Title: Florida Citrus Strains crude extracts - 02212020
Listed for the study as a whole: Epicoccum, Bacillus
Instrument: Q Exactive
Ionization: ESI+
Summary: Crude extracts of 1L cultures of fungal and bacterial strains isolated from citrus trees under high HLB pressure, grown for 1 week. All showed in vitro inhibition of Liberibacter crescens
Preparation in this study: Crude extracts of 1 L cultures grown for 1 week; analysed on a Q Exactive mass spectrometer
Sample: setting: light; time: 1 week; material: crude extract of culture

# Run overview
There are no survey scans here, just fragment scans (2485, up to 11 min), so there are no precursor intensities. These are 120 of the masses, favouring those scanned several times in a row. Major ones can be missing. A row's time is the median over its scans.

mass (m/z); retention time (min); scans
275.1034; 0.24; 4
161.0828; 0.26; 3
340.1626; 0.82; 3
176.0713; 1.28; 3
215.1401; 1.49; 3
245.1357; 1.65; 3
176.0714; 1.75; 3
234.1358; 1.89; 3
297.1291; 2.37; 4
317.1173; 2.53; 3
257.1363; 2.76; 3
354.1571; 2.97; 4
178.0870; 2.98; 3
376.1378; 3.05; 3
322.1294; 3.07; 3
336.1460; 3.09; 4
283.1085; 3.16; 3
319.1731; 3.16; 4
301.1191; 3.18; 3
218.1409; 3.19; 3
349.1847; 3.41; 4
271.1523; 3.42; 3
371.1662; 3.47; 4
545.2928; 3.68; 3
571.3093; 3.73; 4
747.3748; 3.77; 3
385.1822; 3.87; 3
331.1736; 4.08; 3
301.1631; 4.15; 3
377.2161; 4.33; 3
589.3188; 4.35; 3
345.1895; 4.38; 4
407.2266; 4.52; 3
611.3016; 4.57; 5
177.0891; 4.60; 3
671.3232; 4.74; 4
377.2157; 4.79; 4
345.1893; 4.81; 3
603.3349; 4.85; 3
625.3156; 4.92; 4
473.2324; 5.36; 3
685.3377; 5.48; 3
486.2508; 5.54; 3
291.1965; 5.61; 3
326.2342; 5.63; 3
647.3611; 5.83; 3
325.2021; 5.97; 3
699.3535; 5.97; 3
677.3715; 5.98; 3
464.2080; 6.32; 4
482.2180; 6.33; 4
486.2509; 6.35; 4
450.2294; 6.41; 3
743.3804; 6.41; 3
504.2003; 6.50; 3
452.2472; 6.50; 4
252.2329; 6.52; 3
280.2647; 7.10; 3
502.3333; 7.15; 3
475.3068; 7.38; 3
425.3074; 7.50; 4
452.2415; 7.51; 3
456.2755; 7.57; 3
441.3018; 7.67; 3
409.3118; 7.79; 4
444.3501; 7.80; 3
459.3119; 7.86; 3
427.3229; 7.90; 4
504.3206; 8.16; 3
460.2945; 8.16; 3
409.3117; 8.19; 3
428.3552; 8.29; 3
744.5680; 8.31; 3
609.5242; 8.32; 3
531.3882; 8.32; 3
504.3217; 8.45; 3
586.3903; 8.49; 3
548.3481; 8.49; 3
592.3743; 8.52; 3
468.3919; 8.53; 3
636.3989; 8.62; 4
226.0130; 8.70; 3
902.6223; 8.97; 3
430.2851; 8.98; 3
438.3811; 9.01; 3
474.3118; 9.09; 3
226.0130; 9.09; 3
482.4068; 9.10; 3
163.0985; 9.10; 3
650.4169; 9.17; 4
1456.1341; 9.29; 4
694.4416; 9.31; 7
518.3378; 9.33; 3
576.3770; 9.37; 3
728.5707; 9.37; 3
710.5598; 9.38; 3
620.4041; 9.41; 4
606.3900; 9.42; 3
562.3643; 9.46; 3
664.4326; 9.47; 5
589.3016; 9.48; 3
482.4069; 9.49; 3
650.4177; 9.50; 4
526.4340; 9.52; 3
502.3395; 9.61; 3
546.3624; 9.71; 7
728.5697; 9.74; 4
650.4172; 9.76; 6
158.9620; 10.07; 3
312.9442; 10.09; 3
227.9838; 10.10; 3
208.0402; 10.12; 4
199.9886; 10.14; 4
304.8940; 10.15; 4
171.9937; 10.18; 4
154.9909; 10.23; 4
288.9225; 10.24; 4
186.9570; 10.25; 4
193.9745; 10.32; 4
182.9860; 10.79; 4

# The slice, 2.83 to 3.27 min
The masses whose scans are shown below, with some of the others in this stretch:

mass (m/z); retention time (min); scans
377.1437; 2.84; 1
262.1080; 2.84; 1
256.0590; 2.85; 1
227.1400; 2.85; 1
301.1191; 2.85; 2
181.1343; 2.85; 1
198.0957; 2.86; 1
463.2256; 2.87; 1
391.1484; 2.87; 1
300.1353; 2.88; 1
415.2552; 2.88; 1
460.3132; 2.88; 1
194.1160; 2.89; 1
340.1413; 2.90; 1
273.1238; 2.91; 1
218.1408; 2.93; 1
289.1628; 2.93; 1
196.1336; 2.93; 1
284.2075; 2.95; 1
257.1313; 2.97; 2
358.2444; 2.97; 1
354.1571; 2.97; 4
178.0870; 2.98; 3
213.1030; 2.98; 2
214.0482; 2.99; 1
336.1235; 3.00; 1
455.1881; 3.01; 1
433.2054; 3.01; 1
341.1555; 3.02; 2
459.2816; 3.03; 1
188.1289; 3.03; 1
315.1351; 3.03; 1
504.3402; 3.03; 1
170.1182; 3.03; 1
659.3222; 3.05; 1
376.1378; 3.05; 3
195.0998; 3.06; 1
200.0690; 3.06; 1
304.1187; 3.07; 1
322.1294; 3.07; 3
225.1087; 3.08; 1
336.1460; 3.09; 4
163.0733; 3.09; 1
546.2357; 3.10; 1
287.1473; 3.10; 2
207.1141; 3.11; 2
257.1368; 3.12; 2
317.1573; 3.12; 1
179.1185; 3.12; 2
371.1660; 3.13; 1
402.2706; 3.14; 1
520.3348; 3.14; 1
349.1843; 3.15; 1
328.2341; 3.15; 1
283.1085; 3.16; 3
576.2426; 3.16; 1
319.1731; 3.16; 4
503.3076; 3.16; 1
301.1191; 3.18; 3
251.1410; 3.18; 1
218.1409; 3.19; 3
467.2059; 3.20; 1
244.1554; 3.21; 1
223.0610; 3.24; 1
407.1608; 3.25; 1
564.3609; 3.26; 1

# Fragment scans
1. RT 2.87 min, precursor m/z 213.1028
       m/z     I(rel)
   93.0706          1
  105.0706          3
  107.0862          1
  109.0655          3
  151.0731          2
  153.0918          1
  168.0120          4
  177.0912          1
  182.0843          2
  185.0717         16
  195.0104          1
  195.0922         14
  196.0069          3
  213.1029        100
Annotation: Assigned product ions: 195.0922 C13H11N2+, 185.0717 C11H9N2O+, 109.0655 C7H9O+, 105.0706 C8H9+. Ion C13H13N2O+, likely [M+H]+ of C13H12N2O; structure open.

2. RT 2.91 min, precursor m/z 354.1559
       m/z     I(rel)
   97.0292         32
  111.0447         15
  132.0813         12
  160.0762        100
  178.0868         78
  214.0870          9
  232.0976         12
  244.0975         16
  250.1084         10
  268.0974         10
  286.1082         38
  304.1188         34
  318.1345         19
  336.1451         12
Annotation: Fragment formulas: 304.1188 C16H18NO5+, 286.1082 C16H16NO4+, 178.0868 C10H12NO2+, 160.0762 C10H10NO+. Ion C17H24NO7+, likely [M+H]+ of C17H23NO7; structure open.

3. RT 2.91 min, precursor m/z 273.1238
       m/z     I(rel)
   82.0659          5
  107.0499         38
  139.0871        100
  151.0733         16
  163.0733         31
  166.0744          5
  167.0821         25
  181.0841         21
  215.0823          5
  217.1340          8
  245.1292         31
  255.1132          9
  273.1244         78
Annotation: Peaks explained: 245.1292 C14H17N2O2+, 139.0871 C7H11N2O+, 107.0499 C7H7O+. Best ion formula, uncertain: C15H17N2O3+.

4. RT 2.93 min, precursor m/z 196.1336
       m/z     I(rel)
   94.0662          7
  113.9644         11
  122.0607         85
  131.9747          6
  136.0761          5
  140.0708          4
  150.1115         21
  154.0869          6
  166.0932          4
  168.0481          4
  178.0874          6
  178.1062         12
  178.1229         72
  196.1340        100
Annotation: Best ion formula, uncertain: C11H18NO2+. This spectrum alone may not be enough to confirm it.

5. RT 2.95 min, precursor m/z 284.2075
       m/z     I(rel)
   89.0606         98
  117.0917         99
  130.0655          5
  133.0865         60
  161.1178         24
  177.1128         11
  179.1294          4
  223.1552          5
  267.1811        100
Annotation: Fragment formulas: 267.1811 C12H27O6+, 117.0917 C6H13O2+. [M+NH4]+ of C12H26O6; best candidate, uncertain: 3,6,9,12,15-Pentaoxaheptadecan-1-ol, CCOCCOCCOCCOCCOCCO. Class: Organooxygen compounds.
Possible structures for C12H26O6 [M+NH4]+ (probability): 3,6,9,12,15-Pentaoxaheptadecan-1-ol, CCOCCOCCOCCOCCOCCO: 0.59; something else: 0.41

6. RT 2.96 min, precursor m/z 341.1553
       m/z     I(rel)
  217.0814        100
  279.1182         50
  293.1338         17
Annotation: Assigned product ions: 293.1338 C10H18N6NaO3+, 279.1182 C9H16N6NaO3+, 217.0814 C6H14N2NaO5+. Best ion formula, uncertain: C11H22N6NaO5+.
Possible structures for C11H22N6O5 [M+Na]+ (probability): COCNc1nc(N(CO)COC)nc(N(CO)COC)n1: 0.35; something else: 0.65

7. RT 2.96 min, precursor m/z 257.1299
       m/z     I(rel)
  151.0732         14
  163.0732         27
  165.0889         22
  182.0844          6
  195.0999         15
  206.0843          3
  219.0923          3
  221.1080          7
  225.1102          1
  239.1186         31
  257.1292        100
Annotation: Precursor loses H2O to 239.1186, 2 H2O to 221.1080.

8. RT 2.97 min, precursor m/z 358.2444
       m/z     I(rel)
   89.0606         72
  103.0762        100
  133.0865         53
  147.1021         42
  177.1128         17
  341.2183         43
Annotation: Assigned product ions: 103.0762 C5H11O2+, 89.0606 C4H9O2+. [M+NH4]+ of C15H32O8, probably COCCOCCOCCOCCOCCOCCOCCO. Class: Organooxygen compounds.
Possible structures for C15H32O8 [M+NH4]+ (probability): COCCOCCOCCOCCOCCOCCOCCO: 0.76; something else: 0.24

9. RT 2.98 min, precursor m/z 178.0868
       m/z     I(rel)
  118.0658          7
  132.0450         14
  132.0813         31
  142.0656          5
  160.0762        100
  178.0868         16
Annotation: Ion formula C10H12NO2+; adduct and structure open.

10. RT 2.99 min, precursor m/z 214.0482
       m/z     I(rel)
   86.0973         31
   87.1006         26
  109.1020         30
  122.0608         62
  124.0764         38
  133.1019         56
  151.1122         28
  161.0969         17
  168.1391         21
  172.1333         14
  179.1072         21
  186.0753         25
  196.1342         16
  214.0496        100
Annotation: Best ion formula, uncertain: C10H9NNaO3+. This spectrum alone may not be enough to confirm it.

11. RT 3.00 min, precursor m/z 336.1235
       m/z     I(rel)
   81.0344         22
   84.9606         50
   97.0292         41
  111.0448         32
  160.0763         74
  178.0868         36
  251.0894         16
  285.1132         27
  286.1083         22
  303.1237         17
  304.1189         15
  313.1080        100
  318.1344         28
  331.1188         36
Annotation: Low-mass fragments fit 111.0448 C6H7O2+, 97.0292 C5H5O2+, 81.0344 C5H5O+.

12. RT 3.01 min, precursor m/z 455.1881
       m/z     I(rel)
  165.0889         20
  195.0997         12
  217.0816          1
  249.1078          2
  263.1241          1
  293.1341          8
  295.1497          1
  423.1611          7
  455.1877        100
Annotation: Precursor loses C6H10O5 to 293.1341.

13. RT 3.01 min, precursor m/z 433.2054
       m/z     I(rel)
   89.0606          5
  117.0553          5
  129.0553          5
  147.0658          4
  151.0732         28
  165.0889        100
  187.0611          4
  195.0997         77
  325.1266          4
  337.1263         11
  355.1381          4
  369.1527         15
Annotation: Ranked ion formulas (unconfirmed): C18H34NaO10+ 0.19.

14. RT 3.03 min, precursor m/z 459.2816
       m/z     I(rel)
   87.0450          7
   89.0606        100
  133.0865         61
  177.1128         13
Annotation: Assigned ions: 177.1128 C8H17O4+, 133.0865 C6H13O3+, 89.0606 C4H9O2+, 87.0450 C4H7O2+. Best structure, with high confidence: decaethylene glycol, OCCOCCOCCOCCOCCOCCOCCOCCOCCOCCO (C20H42O11, [M+H]+). Class: Organooxygen compounds.
Possible structures for C20H42O11 [M+H]+ (probability): decaethylene glycol, OCCOCCOCCOCCOCCOCCOCCOCCOCCOCCO: 0.92; something else: 0.08

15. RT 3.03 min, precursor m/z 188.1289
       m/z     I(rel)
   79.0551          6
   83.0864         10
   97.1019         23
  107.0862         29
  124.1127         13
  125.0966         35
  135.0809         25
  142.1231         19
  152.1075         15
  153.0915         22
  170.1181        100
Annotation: Assigned product ions: 170.1181 C9H16NO2+, 153.0915 C9H13O2+, 135.0809 C9H11O+, 125.0966 C8H13O+, 107.0862 C8H11+, 97.1019 C7H13+. [M+H]+ of C9H17NO3; best candidate, uncertain: 9-amino-9-oxononanoic acid, NC(=O)CCCCCCCC(=O)O. Class: Fatty Acyls.
Possible structures for C9H17NO3 [M+H]+ (probability): 9-amino-9-oxononanoic acid, NC(=O)CCCCCCCC(=O)O: 0.53; 8-amino-7-oxononanoic acid, CC(N)C(=O)CCCCCC(=O)O: 0.07; 8-amino-2-methyl-8-oxooctanoic acid, CC(CCCCCC(N)=O)C(=O)O: 0.05; something else: 0.35

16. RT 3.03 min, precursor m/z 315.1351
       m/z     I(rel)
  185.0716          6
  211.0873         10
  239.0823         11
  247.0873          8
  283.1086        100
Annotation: Assigned product ions: 283.1086 C16H15N2O3+, 239.0823 C14H11N2O2+, 211.0873 C13H11N2O+. Ion C17H19N2O4+, likely [M+H]+ of C17H18N2O4; structure open. Class: Harmala alkaloids.
Possible structures for C17H18N2O4 [M+H]+ (probability): COC(CC(=O)c1nccc2c1[nH]c1ccccc12)C(O)CO (in silico): 0.18; something else: 0.82

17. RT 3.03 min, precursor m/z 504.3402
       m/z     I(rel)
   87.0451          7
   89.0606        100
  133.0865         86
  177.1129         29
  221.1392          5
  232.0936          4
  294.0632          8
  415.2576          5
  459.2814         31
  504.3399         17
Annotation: Fragment formulas: 133.0865 C6H13O3+, 89.0606 C4H9O2+. [M+NH4]+ of C22H46O11; best candidate, uncertain: CCOCCOCCOCCOCCOCCOCCOCCOCCOCCOCCO. Class: Organooxygen compounds.
Possible structures for C22H46O11 [M+NH4]+ (probability): CCOCCOCCOCCOCCOCCOCCOCCOCCOCCOCCO: 0.64; OCCOCCOCCOCCOCCCCOCCOCCOCCOCCOCCO: 0.03; something else: 0.33

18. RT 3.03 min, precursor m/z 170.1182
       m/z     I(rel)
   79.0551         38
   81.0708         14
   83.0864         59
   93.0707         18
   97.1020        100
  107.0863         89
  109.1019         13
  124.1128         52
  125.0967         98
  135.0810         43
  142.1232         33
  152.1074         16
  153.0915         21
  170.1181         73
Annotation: Appears at about the same time as scan 15, and together they fit one molecule, C9H17NO3, as [M+H]+ there and [M+H-H2O]+ here. That would make the ion C9H16NO2+.

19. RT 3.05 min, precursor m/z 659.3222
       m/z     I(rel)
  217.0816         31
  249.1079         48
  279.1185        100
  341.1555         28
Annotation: Best ion formula, uncertain: C22H44N12NaO10+.

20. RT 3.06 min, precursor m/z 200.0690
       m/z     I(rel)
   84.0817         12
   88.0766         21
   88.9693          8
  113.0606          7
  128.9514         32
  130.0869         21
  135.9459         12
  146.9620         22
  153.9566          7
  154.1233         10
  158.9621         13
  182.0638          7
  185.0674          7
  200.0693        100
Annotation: Ion formula C10H11NNaO2+; adduct and structure open. This ion alone may not settle the call.

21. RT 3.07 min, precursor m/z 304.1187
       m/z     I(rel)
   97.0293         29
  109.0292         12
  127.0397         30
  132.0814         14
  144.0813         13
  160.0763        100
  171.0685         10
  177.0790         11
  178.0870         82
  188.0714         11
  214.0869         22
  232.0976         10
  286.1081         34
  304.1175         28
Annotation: Peaks explained: 286.1081 C16H16NO4+, 214.0869 C13H12NO2+, 178.0870 C10H12NO2+, 160.0763 C10H10NO+, 127.0397 C6H7O3+, 97.0293 C5H5O2+. Ion formula C16H18NO5+; adduct and structure open.

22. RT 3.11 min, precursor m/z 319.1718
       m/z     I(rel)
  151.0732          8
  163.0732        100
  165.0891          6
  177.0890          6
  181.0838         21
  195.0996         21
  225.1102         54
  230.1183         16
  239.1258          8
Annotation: Fragments: 239.1258 C9H15N6O2+, 225.1102 C8H13N6O2+, 195.0996 C6H15N2O5+, 181.0838 C5H13N2O5+, 165.0891 C6H9N6+. Tentatively COCN(CO)c1nc(NCO)nc(N(COC)COC)n1 or a related isomer (C11H22N6O5, [M+H]+).
Possible structures for C11H22N6O5 [M+H]+ (probability): COCN(CO)c1nc(NCO)nc(N(COC)COC)n1: 0.30; COCNc1nc(N(CO)COC)nc(N(CO)COC)n1: 0.24; something else: 0.46

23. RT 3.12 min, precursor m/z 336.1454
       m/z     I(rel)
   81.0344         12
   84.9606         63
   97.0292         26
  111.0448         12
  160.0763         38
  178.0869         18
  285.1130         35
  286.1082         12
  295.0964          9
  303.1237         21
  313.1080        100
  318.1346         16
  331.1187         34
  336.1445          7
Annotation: Assigned ions: 318.1346 C17H20NO5+, 178.0869 C10H12NO2+, 160.0763 C10H10NO+, 111.0448 C6H7O2+, 97.0292 C5H5O2+, 81.0344 C5H5O+. Best ion formula, uncertain: C17H22NO6+. Some main peaks are unassigned, so the spectrum may be mixed.

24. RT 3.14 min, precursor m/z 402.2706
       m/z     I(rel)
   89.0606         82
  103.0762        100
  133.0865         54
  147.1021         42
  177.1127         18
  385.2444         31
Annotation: Fragments: 133.0865 C6H13O3+, 103.0762 C5H11O2+, 89.0606 C4H9O2+. [M+NH4]+ of C17H36O9, probably COCCOCCOCCOCCOCCOCCOCCOCCO. Class: Organooxygen compounds.
Possible structures for C17H36O9 [M+NH4]+ (probability): COCCOCCOCCOCCOCCOCCOCCOCCO: 0.77; something else: 0.23

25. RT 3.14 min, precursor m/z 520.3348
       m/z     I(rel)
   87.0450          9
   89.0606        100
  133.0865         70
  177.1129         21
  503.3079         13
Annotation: Assigned product ions: 503.3079 C22H47O12+, 177.1129 C8H17O4+, 133.0865 C6H13O3+, 89.0606 C4H9O2+. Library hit: undecaethylene glycol; C22H46O12; [M+NH4]+; OCCOCCOCCOCCOCCOCCOCCOCCOCCOCCOCCO. Compound class: Organic oxygen compounds / Organooxygen compounds.

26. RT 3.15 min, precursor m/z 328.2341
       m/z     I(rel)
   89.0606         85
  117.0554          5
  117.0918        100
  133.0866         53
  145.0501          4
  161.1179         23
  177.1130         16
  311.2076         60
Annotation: Assigned product ions: 311.2076 C14H31O7+, 133.0866 C6H13O3+, 117.0918 C6H13O2+, 89.0606 C4H9O2+. [M+NH4]+ of C14H30O7, probably CCOCCOCCOCCOCCOCCOCCO. Class: Organooxygen compounds.
Possible structures for C14H30O7 [M+NH4]+ (probability): CCOCCOCCOCCOCCOCCOCCO: 0.73; something else: 0.27

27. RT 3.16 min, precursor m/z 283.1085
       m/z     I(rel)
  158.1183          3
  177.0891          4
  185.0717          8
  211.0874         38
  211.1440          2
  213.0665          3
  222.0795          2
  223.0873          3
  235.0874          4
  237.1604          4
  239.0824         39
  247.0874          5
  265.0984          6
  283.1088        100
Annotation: Fragment formulas: 239.0824 C14H11N2O2+, 211.0874 C13H11N2O+, 185.0717 C11H9N2O+. Ion formula C16H15N2O3+; adduct and structure open.

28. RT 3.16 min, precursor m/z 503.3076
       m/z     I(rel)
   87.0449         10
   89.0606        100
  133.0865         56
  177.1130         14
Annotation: Comes out with scan 25, and the two masses fit one molecule, C22H46O12, as [M+NH4]+ there and [M+H]+ here. Fragment formulas: 177.1130 C8H17O4+, 133.0865 C6H13O3+, 89.0606 C4H9O2+. undecaethylene glycol, C22H46O12, [M+H]+, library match (level 2). SMILES C(COCCOCCOCCOCCOCCOCCOCCOCCO)OCCOCCO No standard was run, so an isomer is possible. Belongs to Organic oxygen compounds / Organooxygen compounds.

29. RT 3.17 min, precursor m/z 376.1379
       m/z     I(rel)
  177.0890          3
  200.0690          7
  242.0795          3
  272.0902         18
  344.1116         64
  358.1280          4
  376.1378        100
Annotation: This mass peaks at the same time as that of scan 2, and the two masses fit one molecule, C17H23NO7, as [M+H]+ there and [M+Na]+ here. So this ion is probably C17H23NNaO7+.

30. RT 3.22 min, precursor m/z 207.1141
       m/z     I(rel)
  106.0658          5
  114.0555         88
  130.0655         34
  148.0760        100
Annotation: Fragment formulas: 148.0760 C9H10NO+, 114.0555 C5H8NO2+. [M+H]+ of C11H14N2O2; best candidate, uncertain: N-Acetylkynuramine, CC(=O)NCCC(=O)c1ccccc1N.
Possible structures for C11H14N2O2 [M+H]+ (probability): N-Acetylkynuramine, CC(=O)NCCC(=O)c1ccccc1N: 0.66; something else: 0.34

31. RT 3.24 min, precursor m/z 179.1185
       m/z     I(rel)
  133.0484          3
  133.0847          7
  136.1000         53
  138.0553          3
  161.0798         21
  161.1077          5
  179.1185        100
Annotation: Ion formula C10H15N2O+; adduct and structure open.

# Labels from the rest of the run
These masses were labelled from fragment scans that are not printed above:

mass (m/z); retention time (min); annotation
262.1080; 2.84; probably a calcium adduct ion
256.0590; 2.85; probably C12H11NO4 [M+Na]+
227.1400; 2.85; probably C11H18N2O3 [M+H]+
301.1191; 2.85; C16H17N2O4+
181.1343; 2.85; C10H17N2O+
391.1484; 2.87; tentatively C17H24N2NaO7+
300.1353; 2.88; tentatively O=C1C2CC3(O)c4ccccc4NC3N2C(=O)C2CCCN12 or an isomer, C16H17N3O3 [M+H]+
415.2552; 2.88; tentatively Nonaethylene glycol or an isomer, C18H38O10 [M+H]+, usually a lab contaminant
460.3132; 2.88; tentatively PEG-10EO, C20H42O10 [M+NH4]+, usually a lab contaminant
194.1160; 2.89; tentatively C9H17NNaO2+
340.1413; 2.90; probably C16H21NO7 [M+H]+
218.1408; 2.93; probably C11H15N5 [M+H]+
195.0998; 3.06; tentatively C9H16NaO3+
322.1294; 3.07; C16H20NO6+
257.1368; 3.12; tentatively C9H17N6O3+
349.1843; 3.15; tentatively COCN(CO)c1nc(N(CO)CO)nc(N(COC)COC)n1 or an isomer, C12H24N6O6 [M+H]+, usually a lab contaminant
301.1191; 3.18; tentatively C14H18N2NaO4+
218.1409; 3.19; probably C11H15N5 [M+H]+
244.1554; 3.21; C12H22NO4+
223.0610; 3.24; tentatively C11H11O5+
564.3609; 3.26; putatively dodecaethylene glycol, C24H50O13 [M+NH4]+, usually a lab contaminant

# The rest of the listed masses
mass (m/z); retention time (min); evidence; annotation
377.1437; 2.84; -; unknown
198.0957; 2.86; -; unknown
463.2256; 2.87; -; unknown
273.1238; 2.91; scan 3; tentatively C15H17N2O3+
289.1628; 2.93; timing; probably [M+Na]+ of the molecule that gives 284.2075 (tentatively 3,6,9,12,15-Pentaoxaheptadecan-1-ol), usually a lab contaminant
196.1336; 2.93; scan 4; tentatively C11H18NO2+
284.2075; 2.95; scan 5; tentatively 3,6,9,12,15-Pentaoxaheptadecan-1-ol, C12H26O6 [M+NH4]+, usually a lab contaminant
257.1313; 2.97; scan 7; unknown
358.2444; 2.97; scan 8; likely COCCOCCOCCOCCOCCOCCOCCO, C15H32O8 [M+NH4]+, usually a lab contaminant
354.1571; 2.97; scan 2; probably C17H23NO7 [M+H]+
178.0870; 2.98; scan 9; C10H12NO2+
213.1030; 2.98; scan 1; probably C13H12N2O [M+H]+
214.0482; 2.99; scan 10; tentatively C10H9NNaO3+
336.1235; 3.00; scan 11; unknown
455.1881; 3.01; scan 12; unknown
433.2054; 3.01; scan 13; unknown
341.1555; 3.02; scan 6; tentatively C11H22N6NaO5+
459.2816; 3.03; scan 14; decaethylene glycol, C20H42O11 [M+H]+, usually a lab contaminant
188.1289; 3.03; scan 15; tentatively 9-amino-9-oxononanoic acid, C9H17NO3 [M+H]+
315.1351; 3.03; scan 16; probably C17H18N2O4 [M+H]+
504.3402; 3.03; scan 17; tentatively CCOCCOCCOCCOCCOCCOCCOCCOCCOCCOCCO, C22H46O11 [M+NH4]+, usually a lab contaminant
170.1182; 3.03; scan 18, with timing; probably [M+H-H2O]+ of the molecule that gives 188.1289 (tentatively 9-amino-9-oxononanoic acid)
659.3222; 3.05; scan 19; tentatively C22H44N12NaO10+
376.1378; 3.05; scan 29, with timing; probably [M+Na]+ of the molecule that gives 354.1571 (C17H23NO7)
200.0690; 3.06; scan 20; probably C10H11NNaO2+
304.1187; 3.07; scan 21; C16H18NO5+
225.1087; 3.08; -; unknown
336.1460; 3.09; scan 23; tentatively C17H22NO6+ (the spectrum may be mixed)
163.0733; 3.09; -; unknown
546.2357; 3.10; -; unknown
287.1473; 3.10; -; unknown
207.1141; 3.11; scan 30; tentatively N-Acetylkynuramine, C11H14N2O2 [M+H]+
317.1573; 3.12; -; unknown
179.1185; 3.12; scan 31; C10H15N2O+
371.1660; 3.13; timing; probably [M+Na]+ of the molecule that gives 349.1843 (tentatively COCN(CO)c1nc(N(CO)CO)nc(N(COC)COC)n1 or an isomer), usually a lab contaminant
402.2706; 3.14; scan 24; likely COCCOCCOCCOCCOCCOCCOCCOCCO, C17H36O9 [M+NH4]+, usually a lab contaminant
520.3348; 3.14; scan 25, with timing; probably [M+NH4]+ of the molecule that gives 503.3076 (putatively undecaethylene glycol), usually a lab contaminant
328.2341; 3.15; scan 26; likely CCOCCOCCOCCOCCOCCOCCO, C14H30O7 [M+NH4]+, usually a lab contaminant
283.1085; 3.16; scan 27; C16H15N2O3+
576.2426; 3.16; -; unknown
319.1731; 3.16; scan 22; tentatively COCN(CO)c1nc(NCO)nc(N(COC)COC)n1 or an isomer, C11H22N6O5 [M+H]+, usually a lab contaminant
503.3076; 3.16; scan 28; putatively undecaethylene glycol, C22H46O12 [M+H]+, usually a lab contaminant
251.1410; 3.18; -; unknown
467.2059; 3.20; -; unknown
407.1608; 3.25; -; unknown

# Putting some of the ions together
- At 2.95 min, 2 masses probably come from one molecule, tentatively 3,6,9,12,15-Pentaoxaheptadecan-1-ol (C12H26O6), usually a lab contaminant: 284.2075 [M+NH4]+ and 289.1628 [M+Na]+.
- At 2.97 min, 2 masses probably come from one molecule, C17H23NO7: 354.1571 [M+H]+ and 376.1378 [M+Na]+.
- At 3.03 min, 2 masses probably come from one molecule, tentatively 9-amino-9-oxononanoic acid (C9H17NO3): 188.1289 [M+H]+ and 170.1182 [M+H-H2O]+.
- At 3.15 min, 2 masses probably come from one molecule, tentatively COCN(CO)c1nc(N(CO)CO)nc(N(COC)COC)n1 or an isomer (C12H24N6O6), usually a lab contaminant: 349.1843 [M+H]+ and 371.1660 [M+Na]+.
- At 3.16 min, 2 masses probably come from one molecule, putatively undecaethylene glycol (C22H46O12), usually a lab contaminant: 503.3076 [M+H]+ and 520.3348 [M+NH4]+.